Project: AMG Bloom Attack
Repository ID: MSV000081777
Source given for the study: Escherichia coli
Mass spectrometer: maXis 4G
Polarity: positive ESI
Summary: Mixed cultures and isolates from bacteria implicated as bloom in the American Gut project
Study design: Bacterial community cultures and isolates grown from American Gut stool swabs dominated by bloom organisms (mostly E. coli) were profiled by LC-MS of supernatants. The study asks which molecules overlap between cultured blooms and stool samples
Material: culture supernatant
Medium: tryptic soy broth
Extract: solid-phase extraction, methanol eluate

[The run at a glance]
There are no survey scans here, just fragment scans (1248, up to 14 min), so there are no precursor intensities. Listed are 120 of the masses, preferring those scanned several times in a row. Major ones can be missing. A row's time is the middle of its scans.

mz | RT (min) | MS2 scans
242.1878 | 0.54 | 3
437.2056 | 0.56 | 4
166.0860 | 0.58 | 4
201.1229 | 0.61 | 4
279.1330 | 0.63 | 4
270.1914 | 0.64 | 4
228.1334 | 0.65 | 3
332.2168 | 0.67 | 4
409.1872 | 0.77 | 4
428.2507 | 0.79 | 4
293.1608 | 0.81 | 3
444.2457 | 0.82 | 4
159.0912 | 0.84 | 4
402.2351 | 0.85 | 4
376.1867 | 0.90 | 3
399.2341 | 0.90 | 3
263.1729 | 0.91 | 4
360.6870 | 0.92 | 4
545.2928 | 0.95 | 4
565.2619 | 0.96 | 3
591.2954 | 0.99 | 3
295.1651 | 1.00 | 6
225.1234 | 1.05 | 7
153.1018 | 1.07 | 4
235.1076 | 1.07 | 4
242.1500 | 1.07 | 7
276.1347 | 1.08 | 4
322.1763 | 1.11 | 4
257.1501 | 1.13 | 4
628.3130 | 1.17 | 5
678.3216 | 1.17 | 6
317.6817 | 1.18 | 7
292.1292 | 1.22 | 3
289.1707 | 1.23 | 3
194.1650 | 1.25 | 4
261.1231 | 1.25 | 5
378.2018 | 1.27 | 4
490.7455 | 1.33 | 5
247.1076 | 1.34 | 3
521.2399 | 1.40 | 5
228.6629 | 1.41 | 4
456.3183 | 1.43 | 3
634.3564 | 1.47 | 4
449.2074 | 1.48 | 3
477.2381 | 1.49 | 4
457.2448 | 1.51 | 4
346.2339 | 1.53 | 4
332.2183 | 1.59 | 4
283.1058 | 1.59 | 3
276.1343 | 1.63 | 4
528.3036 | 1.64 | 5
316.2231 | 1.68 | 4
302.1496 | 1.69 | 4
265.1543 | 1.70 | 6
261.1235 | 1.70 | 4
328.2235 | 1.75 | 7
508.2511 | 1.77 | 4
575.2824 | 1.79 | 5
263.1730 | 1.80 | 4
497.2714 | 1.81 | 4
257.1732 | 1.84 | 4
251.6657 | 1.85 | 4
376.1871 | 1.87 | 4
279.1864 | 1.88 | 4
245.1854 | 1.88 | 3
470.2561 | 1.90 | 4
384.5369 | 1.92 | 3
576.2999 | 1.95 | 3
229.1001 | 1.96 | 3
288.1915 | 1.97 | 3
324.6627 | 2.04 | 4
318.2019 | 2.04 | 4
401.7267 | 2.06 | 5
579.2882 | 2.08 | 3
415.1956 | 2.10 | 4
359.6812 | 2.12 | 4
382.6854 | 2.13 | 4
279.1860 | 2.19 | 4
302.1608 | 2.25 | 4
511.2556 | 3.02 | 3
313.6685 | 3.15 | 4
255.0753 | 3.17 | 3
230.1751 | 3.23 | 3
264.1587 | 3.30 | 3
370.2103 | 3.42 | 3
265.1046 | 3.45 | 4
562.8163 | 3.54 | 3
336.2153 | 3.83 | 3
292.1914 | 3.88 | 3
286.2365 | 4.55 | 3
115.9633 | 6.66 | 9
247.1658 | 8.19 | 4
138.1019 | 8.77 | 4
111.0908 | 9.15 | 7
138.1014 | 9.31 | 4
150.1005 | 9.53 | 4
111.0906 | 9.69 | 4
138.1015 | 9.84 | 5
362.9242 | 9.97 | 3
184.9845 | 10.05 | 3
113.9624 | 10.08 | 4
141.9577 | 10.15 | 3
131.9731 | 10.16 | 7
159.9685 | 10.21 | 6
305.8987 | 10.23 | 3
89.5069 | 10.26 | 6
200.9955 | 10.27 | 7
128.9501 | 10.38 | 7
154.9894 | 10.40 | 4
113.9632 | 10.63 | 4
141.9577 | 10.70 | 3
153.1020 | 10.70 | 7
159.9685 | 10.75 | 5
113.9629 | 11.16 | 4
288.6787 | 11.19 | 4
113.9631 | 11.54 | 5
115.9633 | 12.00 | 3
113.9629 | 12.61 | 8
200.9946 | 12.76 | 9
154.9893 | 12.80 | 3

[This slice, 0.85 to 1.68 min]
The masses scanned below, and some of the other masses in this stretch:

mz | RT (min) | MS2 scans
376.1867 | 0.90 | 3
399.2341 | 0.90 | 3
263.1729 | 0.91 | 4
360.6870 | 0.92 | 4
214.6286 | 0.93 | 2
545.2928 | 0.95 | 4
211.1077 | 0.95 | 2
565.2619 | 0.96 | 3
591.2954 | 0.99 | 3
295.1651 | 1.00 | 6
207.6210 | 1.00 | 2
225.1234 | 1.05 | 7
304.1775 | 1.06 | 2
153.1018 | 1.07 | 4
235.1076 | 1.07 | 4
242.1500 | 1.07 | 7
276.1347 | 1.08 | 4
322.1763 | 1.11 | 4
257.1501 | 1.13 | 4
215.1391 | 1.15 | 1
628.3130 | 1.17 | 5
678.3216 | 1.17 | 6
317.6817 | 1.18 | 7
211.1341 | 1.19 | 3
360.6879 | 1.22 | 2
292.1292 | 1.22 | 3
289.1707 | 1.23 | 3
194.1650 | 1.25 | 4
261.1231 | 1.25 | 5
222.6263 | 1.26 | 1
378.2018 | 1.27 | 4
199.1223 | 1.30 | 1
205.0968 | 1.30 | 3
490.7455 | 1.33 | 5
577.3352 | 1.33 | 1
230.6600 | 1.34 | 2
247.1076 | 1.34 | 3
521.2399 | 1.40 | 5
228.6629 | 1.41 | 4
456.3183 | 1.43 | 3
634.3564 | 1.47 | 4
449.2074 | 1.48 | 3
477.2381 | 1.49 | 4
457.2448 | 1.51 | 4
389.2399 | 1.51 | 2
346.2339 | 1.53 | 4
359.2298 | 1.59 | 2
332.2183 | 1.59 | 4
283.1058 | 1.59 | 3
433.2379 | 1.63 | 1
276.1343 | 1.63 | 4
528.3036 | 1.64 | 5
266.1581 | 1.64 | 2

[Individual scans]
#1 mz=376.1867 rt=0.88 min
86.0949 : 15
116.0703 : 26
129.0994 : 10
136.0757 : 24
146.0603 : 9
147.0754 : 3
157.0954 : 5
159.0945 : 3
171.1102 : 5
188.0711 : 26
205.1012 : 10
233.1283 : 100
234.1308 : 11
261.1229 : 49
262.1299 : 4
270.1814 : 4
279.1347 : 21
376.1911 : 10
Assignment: Tentatively Pro-Tyr-Pro, O=C(NC(Cc1ccc(O)cc1)C(=O)N1CCCC1C(=O)O)C1CCCN1 or a related isomer (C19H25N3O5, [M+H]+). Confidence 0.51.
Peak formulas, by exact mass: 86.0949 C5H12N+ | 116.0703 C5H10NO2+ | 136.0757 C8H10NO+ | 146.0603 C9H8NO+ | 157.0954 C7H13N2O2+ | 188.0711 C11H10NO2+ | 205.1012 C16H13+ | 233.1283 C13H17N2O2+ | 261.1229 C14H17N2O3+ | 279.1347 C14H19N2O4+ loss of C5H7NO
Structure candidates for C19H25N3O5 [M+H]+, most likely first: Pro-Tyr-Pro, O=C(NC(Cc1ccc(O)cc1)C(=O)N1CCCC1C(=O)O)C1CCCN1: 0.17 | something else: 0.83

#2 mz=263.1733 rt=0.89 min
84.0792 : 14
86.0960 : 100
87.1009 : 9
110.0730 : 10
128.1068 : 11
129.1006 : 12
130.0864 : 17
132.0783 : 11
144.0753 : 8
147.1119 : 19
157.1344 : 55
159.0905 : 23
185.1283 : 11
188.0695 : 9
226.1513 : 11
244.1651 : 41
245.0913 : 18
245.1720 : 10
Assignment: Ion formula probably C15H23N2O2+. This scan alone may not settle the call. Confidence 0.61.
Peak formulas, by exact mass: 84.0792 C5H10N+ | 86.0960 C5H12N+ | 128.1068 C7H14NO+ | 129.1006 C6H13N2O+ | 130.0864 C6H12NO2+ | 147.1119 C6H15N2O2+ | 157.1344 C8H17N2O+ | 159.0905 C10H11N2+ | 185.1283 C9H17N2O2+ loss of C6H6

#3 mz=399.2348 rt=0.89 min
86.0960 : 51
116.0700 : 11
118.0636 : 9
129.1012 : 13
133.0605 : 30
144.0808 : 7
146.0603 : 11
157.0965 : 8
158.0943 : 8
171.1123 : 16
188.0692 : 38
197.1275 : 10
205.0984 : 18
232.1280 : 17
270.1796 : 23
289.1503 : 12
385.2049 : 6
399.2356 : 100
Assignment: Ion C17H31N6O5+, likely [M+H]+ of C17H30N6O5; structure open. Confidence 0.90.
Peak formulas, by exact mass: 86.0960 C5H12N+ | 116.0700 C5H10NO2+ | 118.0636 C8H8N+ | 129.1012 C6H13N2O+ | 133.0605 C4H9N2O3+ | 144.0808 C10H10N+ | 146.0603 C9H8NO+ | 157.0965 C7H13N2O2+ | 158.0943 C11H12N+ | 171.1123 C8H15N2O2+ | 188.0692 C11H10NO2+ | 197.1275 C10H17N2O2+ | 232.1280 C9H18N3O4+ | 270.1796 C13H24N3O3+ | 289.1503 C11H21N4O5+ | 399.2356 precursor
Structure candidates for C17H30N6O5 [M+H]+, most likely first: CC(C)CC(NC(=O)C1CCC(=O)N1)C(=O)NC(CCCN=C(N)N)C(=O)O: 0.10 | something else: 0.90

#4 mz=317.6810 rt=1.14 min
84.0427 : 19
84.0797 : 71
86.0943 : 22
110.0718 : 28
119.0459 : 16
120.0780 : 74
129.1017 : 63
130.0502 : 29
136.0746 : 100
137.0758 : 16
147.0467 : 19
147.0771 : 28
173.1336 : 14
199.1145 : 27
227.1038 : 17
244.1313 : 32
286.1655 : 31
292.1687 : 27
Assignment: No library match. Formula: undetermined. Small ions: 84.0797 C5H10N+.

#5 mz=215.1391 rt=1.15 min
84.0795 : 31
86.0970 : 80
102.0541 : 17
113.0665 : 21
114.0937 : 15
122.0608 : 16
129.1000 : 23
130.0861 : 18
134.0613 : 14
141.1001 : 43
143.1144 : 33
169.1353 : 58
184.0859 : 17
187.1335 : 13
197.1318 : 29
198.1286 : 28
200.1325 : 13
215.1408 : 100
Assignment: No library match. Formula: undetermined. Mass differences fit C5H7NO3 to 86.0970. Small ions: 102.0541 C4H8NO2+, 86.0970 C5H12N+, 84.0795 C5H10N+.

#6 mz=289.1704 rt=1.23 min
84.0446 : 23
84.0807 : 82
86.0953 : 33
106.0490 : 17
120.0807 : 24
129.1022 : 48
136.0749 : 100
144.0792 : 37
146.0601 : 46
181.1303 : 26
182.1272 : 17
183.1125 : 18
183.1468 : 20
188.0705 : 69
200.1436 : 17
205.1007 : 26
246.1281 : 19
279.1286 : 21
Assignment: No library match. Formula: undetermined. Small ions: 120.0807 C8H10N+, 106.0490 C3H8NO3+, 86.0953 C5H12N+, 84.0807 C5H10N+, 84.0446 C4H6NO+.

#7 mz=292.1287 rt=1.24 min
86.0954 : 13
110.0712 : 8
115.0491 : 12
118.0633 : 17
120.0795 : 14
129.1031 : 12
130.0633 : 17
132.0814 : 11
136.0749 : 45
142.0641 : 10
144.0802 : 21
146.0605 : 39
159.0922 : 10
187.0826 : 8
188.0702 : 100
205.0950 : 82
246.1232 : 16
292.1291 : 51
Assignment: [M+H]+ of C14H17N3O4; probably NC(CO)C(=O)NC(Cc1c[nH]c2ccccc12)C(=O)O or a near isomer. Confidence 0.73.
Peak formulas, by exact mass: 86.0954 C5H12N+ | 110.0712 C5H8N3+ | 115.0491 C4H7N2O2+ | 118.0633 C8H8N+ | 120.0795 C8H10N+ | 129.1031 C6H13N2O+ | 130.0633 C9H8N+ | 132.0814 C9H10N+ | 136.0749 C8H10NO+ | 142.0641 C10H8N+ | 144.0802 C10H10N+ | 146.0605 C9H8NO+ | 159.0922 C10H11N2+ | 188.0702 C11H10NO2+ | 205.0950 C11H13N2O2+ loss of C3H5NO2 | 246.1232 C13H16N3O2+ loss of CH2O2 | 292.1291 precursor

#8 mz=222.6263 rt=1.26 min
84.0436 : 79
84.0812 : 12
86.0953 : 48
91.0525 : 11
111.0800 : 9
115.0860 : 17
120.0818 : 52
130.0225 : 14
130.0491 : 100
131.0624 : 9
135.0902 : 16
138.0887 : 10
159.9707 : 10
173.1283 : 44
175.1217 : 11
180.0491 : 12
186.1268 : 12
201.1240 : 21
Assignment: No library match. Formula: undetermined.

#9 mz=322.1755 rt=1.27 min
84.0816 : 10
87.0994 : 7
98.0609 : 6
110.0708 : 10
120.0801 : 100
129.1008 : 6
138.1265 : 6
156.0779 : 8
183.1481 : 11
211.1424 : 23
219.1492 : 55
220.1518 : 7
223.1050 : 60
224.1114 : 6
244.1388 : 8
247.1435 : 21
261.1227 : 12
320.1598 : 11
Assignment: Tentatively Val-Phe-Gly, CC(C)C(N)C(=O)NC(Cc1ccccc1)C(=O)NCC(=O)O or a related isomer (C16H23N3O4, [M+H]+). Confidence 0.63.
Peak formulas, by exact mass: 84.0816 C5H10N+ | 98.0609 C5H8NO+ | 110.0708 C5H8N3+ | 120.0801 C8H10N+ | 129.1008 C6H13N2O+ | 138.1265 C9H16N+ | 183.1481 C10H19N2O+ | 211.1424 C11H19N2O2+ | 219.1492 C13H19N2O+ | 223.1050 C11H15N2O3+ loss of C5H9NO | 247.1435 C14H19N2O2+ loss of C2H5NO2 | 261.1227 C14H17N2O3+ loss of C2H7NO

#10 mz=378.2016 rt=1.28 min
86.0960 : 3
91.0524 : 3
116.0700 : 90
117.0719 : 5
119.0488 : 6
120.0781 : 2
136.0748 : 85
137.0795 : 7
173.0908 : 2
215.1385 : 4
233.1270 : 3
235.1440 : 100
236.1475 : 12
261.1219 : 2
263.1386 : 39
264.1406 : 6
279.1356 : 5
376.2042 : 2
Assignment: Ion C19H28N3O5+, likely [M+H]+ of C19H27N3O5; structure open. Confidence 0.96.
Peak formulas, by exact mass: 116.0700 C5H10NO2+ | 119.0488 C8H7O+ | 136.0748 C8H10NO+ | 235.1440 C13H19N2O2+ | 263.1386 C14H19N2O3+
Structure candidates for C19H27N3O5 [M+H]+, most likely first: Val-Tyr-Pro, CC(C)C(N)C(=O)NC(Cc1ccc(O)cc1)C(=O)N1CCCC1C(=O)O: 0.27 | Tyr-Val-Pro, CC(C)C(NC(=O)C(N)Cc1ccc(O)cc1)C(=O)N1CCCC1C(=O)O: 0.20 | something else: 0.53

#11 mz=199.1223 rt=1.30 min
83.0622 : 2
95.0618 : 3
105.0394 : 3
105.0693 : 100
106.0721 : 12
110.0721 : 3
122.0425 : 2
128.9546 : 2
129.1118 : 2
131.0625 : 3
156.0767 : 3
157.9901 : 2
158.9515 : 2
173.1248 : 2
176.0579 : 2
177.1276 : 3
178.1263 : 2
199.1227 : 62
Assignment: The ion is C13H15N2+. This scan alone may not settle the call. Confidence 0.97.
Peak formulas, by exact mass: 105.0693 C8H9+ loss of C5H6N2 | 199.1227 precursor
Structure candidates, most likely first: 1-[(3-methylphenyl)methyl]pyridin-1-ium-2-amine, Cc1cccc(C[n+]2ccccc2N)c1 as [M]+: 0.40 | 1-[(3-methylphenyl)methyl]pyridin-4-imine, Cc1cccc(Cn2ccc(=N)cc2)c1 as [M+H]+: 0.11 | 1-[(2-methylphenyl)methyl]pyridin-4-imine, Cc1ccccc1Cn1ccc(=N)cc1 as [M+H]+: 0.07 | something else: 0.42

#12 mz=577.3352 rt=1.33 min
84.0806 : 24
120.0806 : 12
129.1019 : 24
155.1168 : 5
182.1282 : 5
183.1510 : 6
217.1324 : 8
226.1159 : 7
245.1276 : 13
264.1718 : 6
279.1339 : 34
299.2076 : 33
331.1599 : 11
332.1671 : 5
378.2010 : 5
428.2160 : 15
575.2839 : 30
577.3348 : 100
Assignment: Ion C28H45N6O7+, likely [M+H]+ of C28H44N6O7; structure open. Confidence 0.79.
Peak formulas, by exact mass: 84.0806 C5H10N+ | 120.0806 C8H10N+ | 129.1019 C6H13N2O+ | 155.1168 C8H15N2O+ | 182.1282 C9H16N3O+ | 217.1324 C13H17N2O+ | 245.1276 C14H17N2O2+ | 331.1599 C13H23N4O6+ | 378.2010 C19H28N3O5+ | 577.3348 precursor

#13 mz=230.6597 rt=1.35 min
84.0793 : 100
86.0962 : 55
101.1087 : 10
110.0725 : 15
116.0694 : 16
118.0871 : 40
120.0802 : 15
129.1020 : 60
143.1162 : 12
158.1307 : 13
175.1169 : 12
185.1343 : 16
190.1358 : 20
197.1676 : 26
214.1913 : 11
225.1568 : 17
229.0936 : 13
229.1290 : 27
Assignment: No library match. Formula: undetermined.

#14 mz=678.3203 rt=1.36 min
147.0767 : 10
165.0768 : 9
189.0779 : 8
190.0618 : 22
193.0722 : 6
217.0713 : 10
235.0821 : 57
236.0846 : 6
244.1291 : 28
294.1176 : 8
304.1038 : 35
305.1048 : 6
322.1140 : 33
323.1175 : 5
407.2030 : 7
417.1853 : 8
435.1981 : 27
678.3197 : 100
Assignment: Ion formula probably C29H44N9O10+. Confidence 0.84.
Peak formulas, by exact mass: 147.0767 C5H11N2O3+ | 193.0722 C8H9N4O2+ | 678.3197 precursor

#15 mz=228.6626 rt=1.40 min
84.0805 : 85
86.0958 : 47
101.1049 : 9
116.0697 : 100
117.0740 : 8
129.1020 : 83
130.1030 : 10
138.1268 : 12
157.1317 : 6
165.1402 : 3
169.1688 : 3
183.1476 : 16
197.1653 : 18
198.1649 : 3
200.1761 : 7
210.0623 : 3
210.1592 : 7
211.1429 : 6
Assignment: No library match. Formula: undetermined.

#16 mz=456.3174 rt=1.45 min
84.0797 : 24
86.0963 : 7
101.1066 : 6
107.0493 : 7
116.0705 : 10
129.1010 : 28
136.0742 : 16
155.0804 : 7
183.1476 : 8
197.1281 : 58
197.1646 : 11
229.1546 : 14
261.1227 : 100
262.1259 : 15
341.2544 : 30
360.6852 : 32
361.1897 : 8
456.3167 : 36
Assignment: Ion C22H42N5O5+, likely [M+H]+ of C22H41N5O5; structure open. Confidence 0.80.
Peak formulas, by exact mass: 84.0797 C5H10N+ | 86.0963 C5H12N+ | 101.1066 C5H13N2+ | 107.0493 C7H7O+ | 116.0705 C5H10NO2+ | 129.1010 C6H13N2O+ | 136.0742 C8H10NO+ | 155.0804 C7H11N2O2+ | 183.1476 C10H19N2O+ | 197.1281 C10H17N2O2+ | 197.1646 C11H21N2O+ | 229.1546 C11H21N2O3+ | 341.2544 C17H33N4O3+ | 456.3167 precursor

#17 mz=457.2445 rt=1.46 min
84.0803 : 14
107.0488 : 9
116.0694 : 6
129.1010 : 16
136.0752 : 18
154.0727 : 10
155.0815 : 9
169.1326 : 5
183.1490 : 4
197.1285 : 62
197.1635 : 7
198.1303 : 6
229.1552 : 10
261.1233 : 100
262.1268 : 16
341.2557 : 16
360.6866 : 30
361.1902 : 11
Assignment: Tentatively Mabetailiamide, CC(C)C1NC(=O)C2CCCN2C(=O)C(Cc2ccc(O)cc2)NC(=O)C2CCCN2C1=O or a related isomer (C24H32N4O5, [M+H]+). Confidence 0.54.
Peak formulas, by exact mass: 84.0803 C5H10N+ | 107.0488 C7H7O+ | 116.0694 C5H10NO2+ | 129.1010 C6H13N2O+ | 136.0752 C8H10NO+ | 155.0815 C7H11N2O2+ | 169.1326 C9H17N2O+ | 183.1490 C10H19N2O+ | 197.1285 C10H17N2O2+ | 197.1635 C11H21N2O+ | 229.1552 C11H21N2O3+ | 261.1233 C14H17N2O3+ | 341.2557 C22H33N2O+ | 361.1902 C23H25N2O2+

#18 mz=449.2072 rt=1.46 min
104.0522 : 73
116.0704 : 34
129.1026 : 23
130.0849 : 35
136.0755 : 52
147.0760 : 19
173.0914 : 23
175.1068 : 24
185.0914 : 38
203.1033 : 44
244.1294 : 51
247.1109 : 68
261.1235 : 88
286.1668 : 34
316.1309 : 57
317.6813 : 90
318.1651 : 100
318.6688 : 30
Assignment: Ion formula probably C18H33N4O7S+. This scan alone may not settle the call. Confidence 0.70.
Peak formulas, by exact mass: 104.0522 C4H10NS+ | 116.0704 C5H10NO2+ | 129.1026 C6H13N2O+ | 130.0849 C6H12NO2+ | 136.0755 C8H10NO+ | 147.0760 C5H11N2O3+ | 173.0914 C7H13N2O3+ | 175.1068 C7H15N2O3+ | 185.0914 C8H13N2O3+ | 203.1033 C8H15N2O4+ | 244.1294 C10H18N3O4+ | 247.1109 C10H19N2O3S+ | 261.1235 C11H21N2O3S+
Structure candidates for C18H32N4O7S [M+H]+, most likely first: CSCCC(NC(=O)C(NC(=O)C(N)C(C)O)C(C)O)C(=O)N1CCCC1C(=O)O: 0.24 | something else: 0.76

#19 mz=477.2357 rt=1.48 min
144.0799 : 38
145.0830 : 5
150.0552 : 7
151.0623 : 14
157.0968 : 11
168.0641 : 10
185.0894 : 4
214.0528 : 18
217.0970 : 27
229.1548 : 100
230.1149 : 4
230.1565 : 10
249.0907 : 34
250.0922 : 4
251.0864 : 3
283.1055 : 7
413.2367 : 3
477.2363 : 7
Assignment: Ion C20H37N4O7S+, likely [M+H]+ of C20H36N4O7S; structure open. This scan alone may not settle the call. Confidence 0.86.
Peak formulas, by exact mass: 144.0799 C10H10N+ | 150.0552 C8H8NO2+ | 157.0968 C7H13N2O2+ | 168.0641 C8H10NO3+ | 214.0528 C9H12NO3S+ | 217.0970 C12H13N2O2+ | 229.1548 C11H21N2O3+ | 283.1055 C8H19N4O5S+ | 477.2363 precursor
Structure candidates for C20H36N4O7S [M+H]+, most likely first: CCC(C)C(NC(=O)C1CCCN1C(=O)C(CCS(C)=O)NC(=O)C(N)C(C)O)C(=O)O (in silico): 0.07 | CC(C)CC(NC(=O)C1CCCN1C(=O)C(CCS(C)=O)NC(=O)C(N)C(C)O)C(=O)O (in silico): 0.03 | something else: 0.90

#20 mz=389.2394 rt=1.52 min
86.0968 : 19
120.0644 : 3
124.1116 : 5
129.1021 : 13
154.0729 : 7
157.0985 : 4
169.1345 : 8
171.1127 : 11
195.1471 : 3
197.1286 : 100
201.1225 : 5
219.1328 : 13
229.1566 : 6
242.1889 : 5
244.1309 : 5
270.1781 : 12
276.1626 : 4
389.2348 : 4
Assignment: Ion formula probably C17H33N4O6+. Confidence 0.57.
Peak formulas, by exact mass: 86.0968 C5H12N+ | 124.1116 C8H14N+ | 129.1021 C6H13N2O+ | 169.1345 C9H17N2O+ | 171.1127 C8H15N2O2+ | 197.1286 C10H17N2O2+ | 201.1225 C9H17N2O3+ | 219.1328 C9H19N2O4+ | 244.1309 C15H18NO2+ | 270.1781 C13H24N3O3+ | 389.2348 precursor
Structure candidates for C17H32N4O6 [M+H]+, most likely first: CC(C)CC(N)C(=O)NCC(=O)NC(C(=O)NC(C(=O)O)C(C)O)C(C)C (in silico): 0.06 | CC(N)C(=O)NC(C(=O)NC(C(=O)NC(C(=O)O)C(C)O)C(C)C)C(C)C: 0.04 | CCC(C)C(N)C(=O)NCC(=O)NC(C(=O)NC(C(=O)O)C(C)O)C(C)C (in silico): 0.03 | something else: 0.87

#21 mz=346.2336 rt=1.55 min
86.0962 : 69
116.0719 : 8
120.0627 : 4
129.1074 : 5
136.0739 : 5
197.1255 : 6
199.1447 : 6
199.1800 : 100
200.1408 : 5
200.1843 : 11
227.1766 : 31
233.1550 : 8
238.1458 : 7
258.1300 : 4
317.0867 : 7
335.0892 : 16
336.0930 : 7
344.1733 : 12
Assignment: Ion C16H32N3O5+, likely [M+H]+ of C16H31N3O5; structure open. This scan alone may not settle the call. Confidence 0.92.
Peak formulas, by exact mass: 86.0962 C5H12N+ | 136.0739 C8H10NO+ | 199.1447 C10H19N2O2+ | 199.1800 C11H23N2O+ | 200.1408 C14H18N+ | 227.1766 C12H23N2O2+ | 233.1550 C15H21O2+ | 258.1300 C12H20NO5+ loss of C4H12N2

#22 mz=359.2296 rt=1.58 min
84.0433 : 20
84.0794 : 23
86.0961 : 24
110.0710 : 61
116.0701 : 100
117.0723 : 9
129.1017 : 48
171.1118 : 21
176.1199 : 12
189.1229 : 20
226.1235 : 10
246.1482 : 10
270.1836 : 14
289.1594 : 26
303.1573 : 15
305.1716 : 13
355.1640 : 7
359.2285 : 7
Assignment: Ion formula probably C16H31N4O5+. The call may need more than this one scan. Confidence 0.59.
Peak formulas, by exact mass: 84.0433 C4H6NO+ | 84.0794 C5H10N+ | 86.0961 C5H12N+ | 110.0710 C5H8N3+ | 116.0701 C5H10NO2+ | 129.1017 C6H13N2O+ | 171.1118 C8H15N2O2+ | 189.1229 C8H17N2O3+ | 226.1235 C15H16NO+ | 246.1482 C15H20NO2+ | 359.2285 precursor

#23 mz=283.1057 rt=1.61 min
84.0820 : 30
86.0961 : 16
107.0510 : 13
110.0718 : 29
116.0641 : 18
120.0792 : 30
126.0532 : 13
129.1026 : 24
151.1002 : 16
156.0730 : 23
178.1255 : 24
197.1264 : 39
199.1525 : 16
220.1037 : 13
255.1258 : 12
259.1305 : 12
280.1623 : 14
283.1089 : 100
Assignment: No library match. Formula: undetermined. Small ions: 86.0961 C5H12N+, 84.0820 C5H10N+.

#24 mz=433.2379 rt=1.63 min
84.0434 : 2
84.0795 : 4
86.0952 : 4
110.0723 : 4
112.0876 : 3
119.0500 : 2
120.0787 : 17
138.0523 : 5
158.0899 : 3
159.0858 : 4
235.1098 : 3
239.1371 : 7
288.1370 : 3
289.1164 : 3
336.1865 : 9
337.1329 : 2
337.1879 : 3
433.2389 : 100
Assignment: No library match. Formula: undetermined. Small ions: 86.0952 C5H12N+, 84.0795 C5H10N+.

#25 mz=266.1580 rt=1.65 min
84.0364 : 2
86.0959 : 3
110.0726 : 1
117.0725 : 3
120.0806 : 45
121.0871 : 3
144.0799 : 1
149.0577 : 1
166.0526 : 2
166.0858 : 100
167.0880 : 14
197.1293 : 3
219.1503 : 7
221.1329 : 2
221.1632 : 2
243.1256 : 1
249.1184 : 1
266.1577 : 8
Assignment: Ion formula probably C14H21N2O3+. The selected precursor is its M+1 isotope peak. Confidence 0.80.

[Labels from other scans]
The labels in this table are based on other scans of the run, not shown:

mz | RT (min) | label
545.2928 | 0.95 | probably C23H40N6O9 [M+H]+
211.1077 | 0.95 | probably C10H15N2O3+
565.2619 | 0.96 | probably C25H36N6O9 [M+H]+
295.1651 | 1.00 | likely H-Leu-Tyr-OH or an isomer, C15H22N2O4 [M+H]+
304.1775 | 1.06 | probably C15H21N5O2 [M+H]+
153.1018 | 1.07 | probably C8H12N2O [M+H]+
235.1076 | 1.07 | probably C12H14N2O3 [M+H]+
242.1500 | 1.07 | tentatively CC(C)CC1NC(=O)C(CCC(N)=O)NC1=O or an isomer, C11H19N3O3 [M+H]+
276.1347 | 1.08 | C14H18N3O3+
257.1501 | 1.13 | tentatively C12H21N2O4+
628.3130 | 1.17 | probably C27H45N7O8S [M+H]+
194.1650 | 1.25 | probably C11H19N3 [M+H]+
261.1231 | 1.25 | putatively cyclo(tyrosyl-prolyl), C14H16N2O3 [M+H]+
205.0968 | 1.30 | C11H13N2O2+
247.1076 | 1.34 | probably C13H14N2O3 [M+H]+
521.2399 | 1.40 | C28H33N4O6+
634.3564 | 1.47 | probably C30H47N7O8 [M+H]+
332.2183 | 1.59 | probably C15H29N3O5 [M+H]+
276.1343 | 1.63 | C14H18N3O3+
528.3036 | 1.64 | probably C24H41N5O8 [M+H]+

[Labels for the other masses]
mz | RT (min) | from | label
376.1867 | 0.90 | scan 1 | tentatively Pro-Tyr-Pro or an isomer, C19H25N3O5 [M+H]+
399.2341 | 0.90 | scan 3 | probably C17H30N6O5 [M+H]+
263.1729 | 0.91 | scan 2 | tentatively C15H23N2O2+
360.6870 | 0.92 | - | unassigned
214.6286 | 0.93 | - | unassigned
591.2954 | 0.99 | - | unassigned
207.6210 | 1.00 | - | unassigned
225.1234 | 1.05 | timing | probably [M+H-NH3]+ of the molecule that gives 242.1500 (tentatively CC(C)CC1NC(=O)C(CCC(N)=O)NC1=O or an isomer)
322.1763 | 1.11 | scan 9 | tentatively Val-Phe-Gly or an isomer, C16H23N3O4 [M+H]+
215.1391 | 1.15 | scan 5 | unassigned
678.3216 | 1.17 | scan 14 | tentatively C29H44N9O10+
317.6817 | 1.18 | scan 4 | unassigned
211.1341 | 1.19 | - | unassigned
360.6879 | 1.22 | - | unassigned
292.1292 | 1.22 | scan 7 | likely NC(CO)C(=O)NC(Cc1c[nH]c2ccccc12)C(=O)O or an isomer, C14H17N3O4 [M+H]+
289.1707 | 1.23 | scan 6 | unassigned
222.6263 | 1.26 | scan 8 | unassigned
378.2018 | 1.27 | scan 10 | probably C19H27N3O5 [M+H]+
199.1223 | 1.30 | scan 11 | probably C13H15N2+
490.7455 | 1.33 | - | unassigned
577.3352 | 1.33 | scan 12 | probably C28H44N6O7 [M+H]+
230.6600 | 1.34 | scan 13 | unassigned
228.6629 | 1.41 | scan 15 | unassigned
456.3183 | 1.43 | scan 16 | probably C22H41N5O5 [M+H]+
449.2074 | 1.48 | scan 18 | tentatively C18H33N4O7S+
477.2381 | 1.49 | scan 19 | probably C20H36N4O7S [M+H]+
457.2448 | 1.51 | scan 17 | tentatively Mabetailiamide or an isomer, C24H32N4O5 [M+H]+
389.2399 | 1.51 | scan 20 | tentatively C17H33N4O6+
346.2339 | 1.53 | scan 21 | probably C16H31N3O5 [M+H]+
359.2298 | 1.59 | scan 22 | tentatively C16H31N4O5+
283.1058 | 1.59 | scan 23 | unassigned
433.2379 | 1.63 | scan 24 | unassigned
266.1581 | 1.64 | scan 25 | perhaps an isotope peak of C14H21N2O3+

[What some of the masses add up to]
- At 1.07 min, 2 masses probably come from one molecule, tentatively CC(C)CC1NC(=O)C(CCC(N)=O)NC1=O or an isomer (C11H19N3O3): 242.1500 [M+H]+ and 225.1234 [M+H-NH3]+.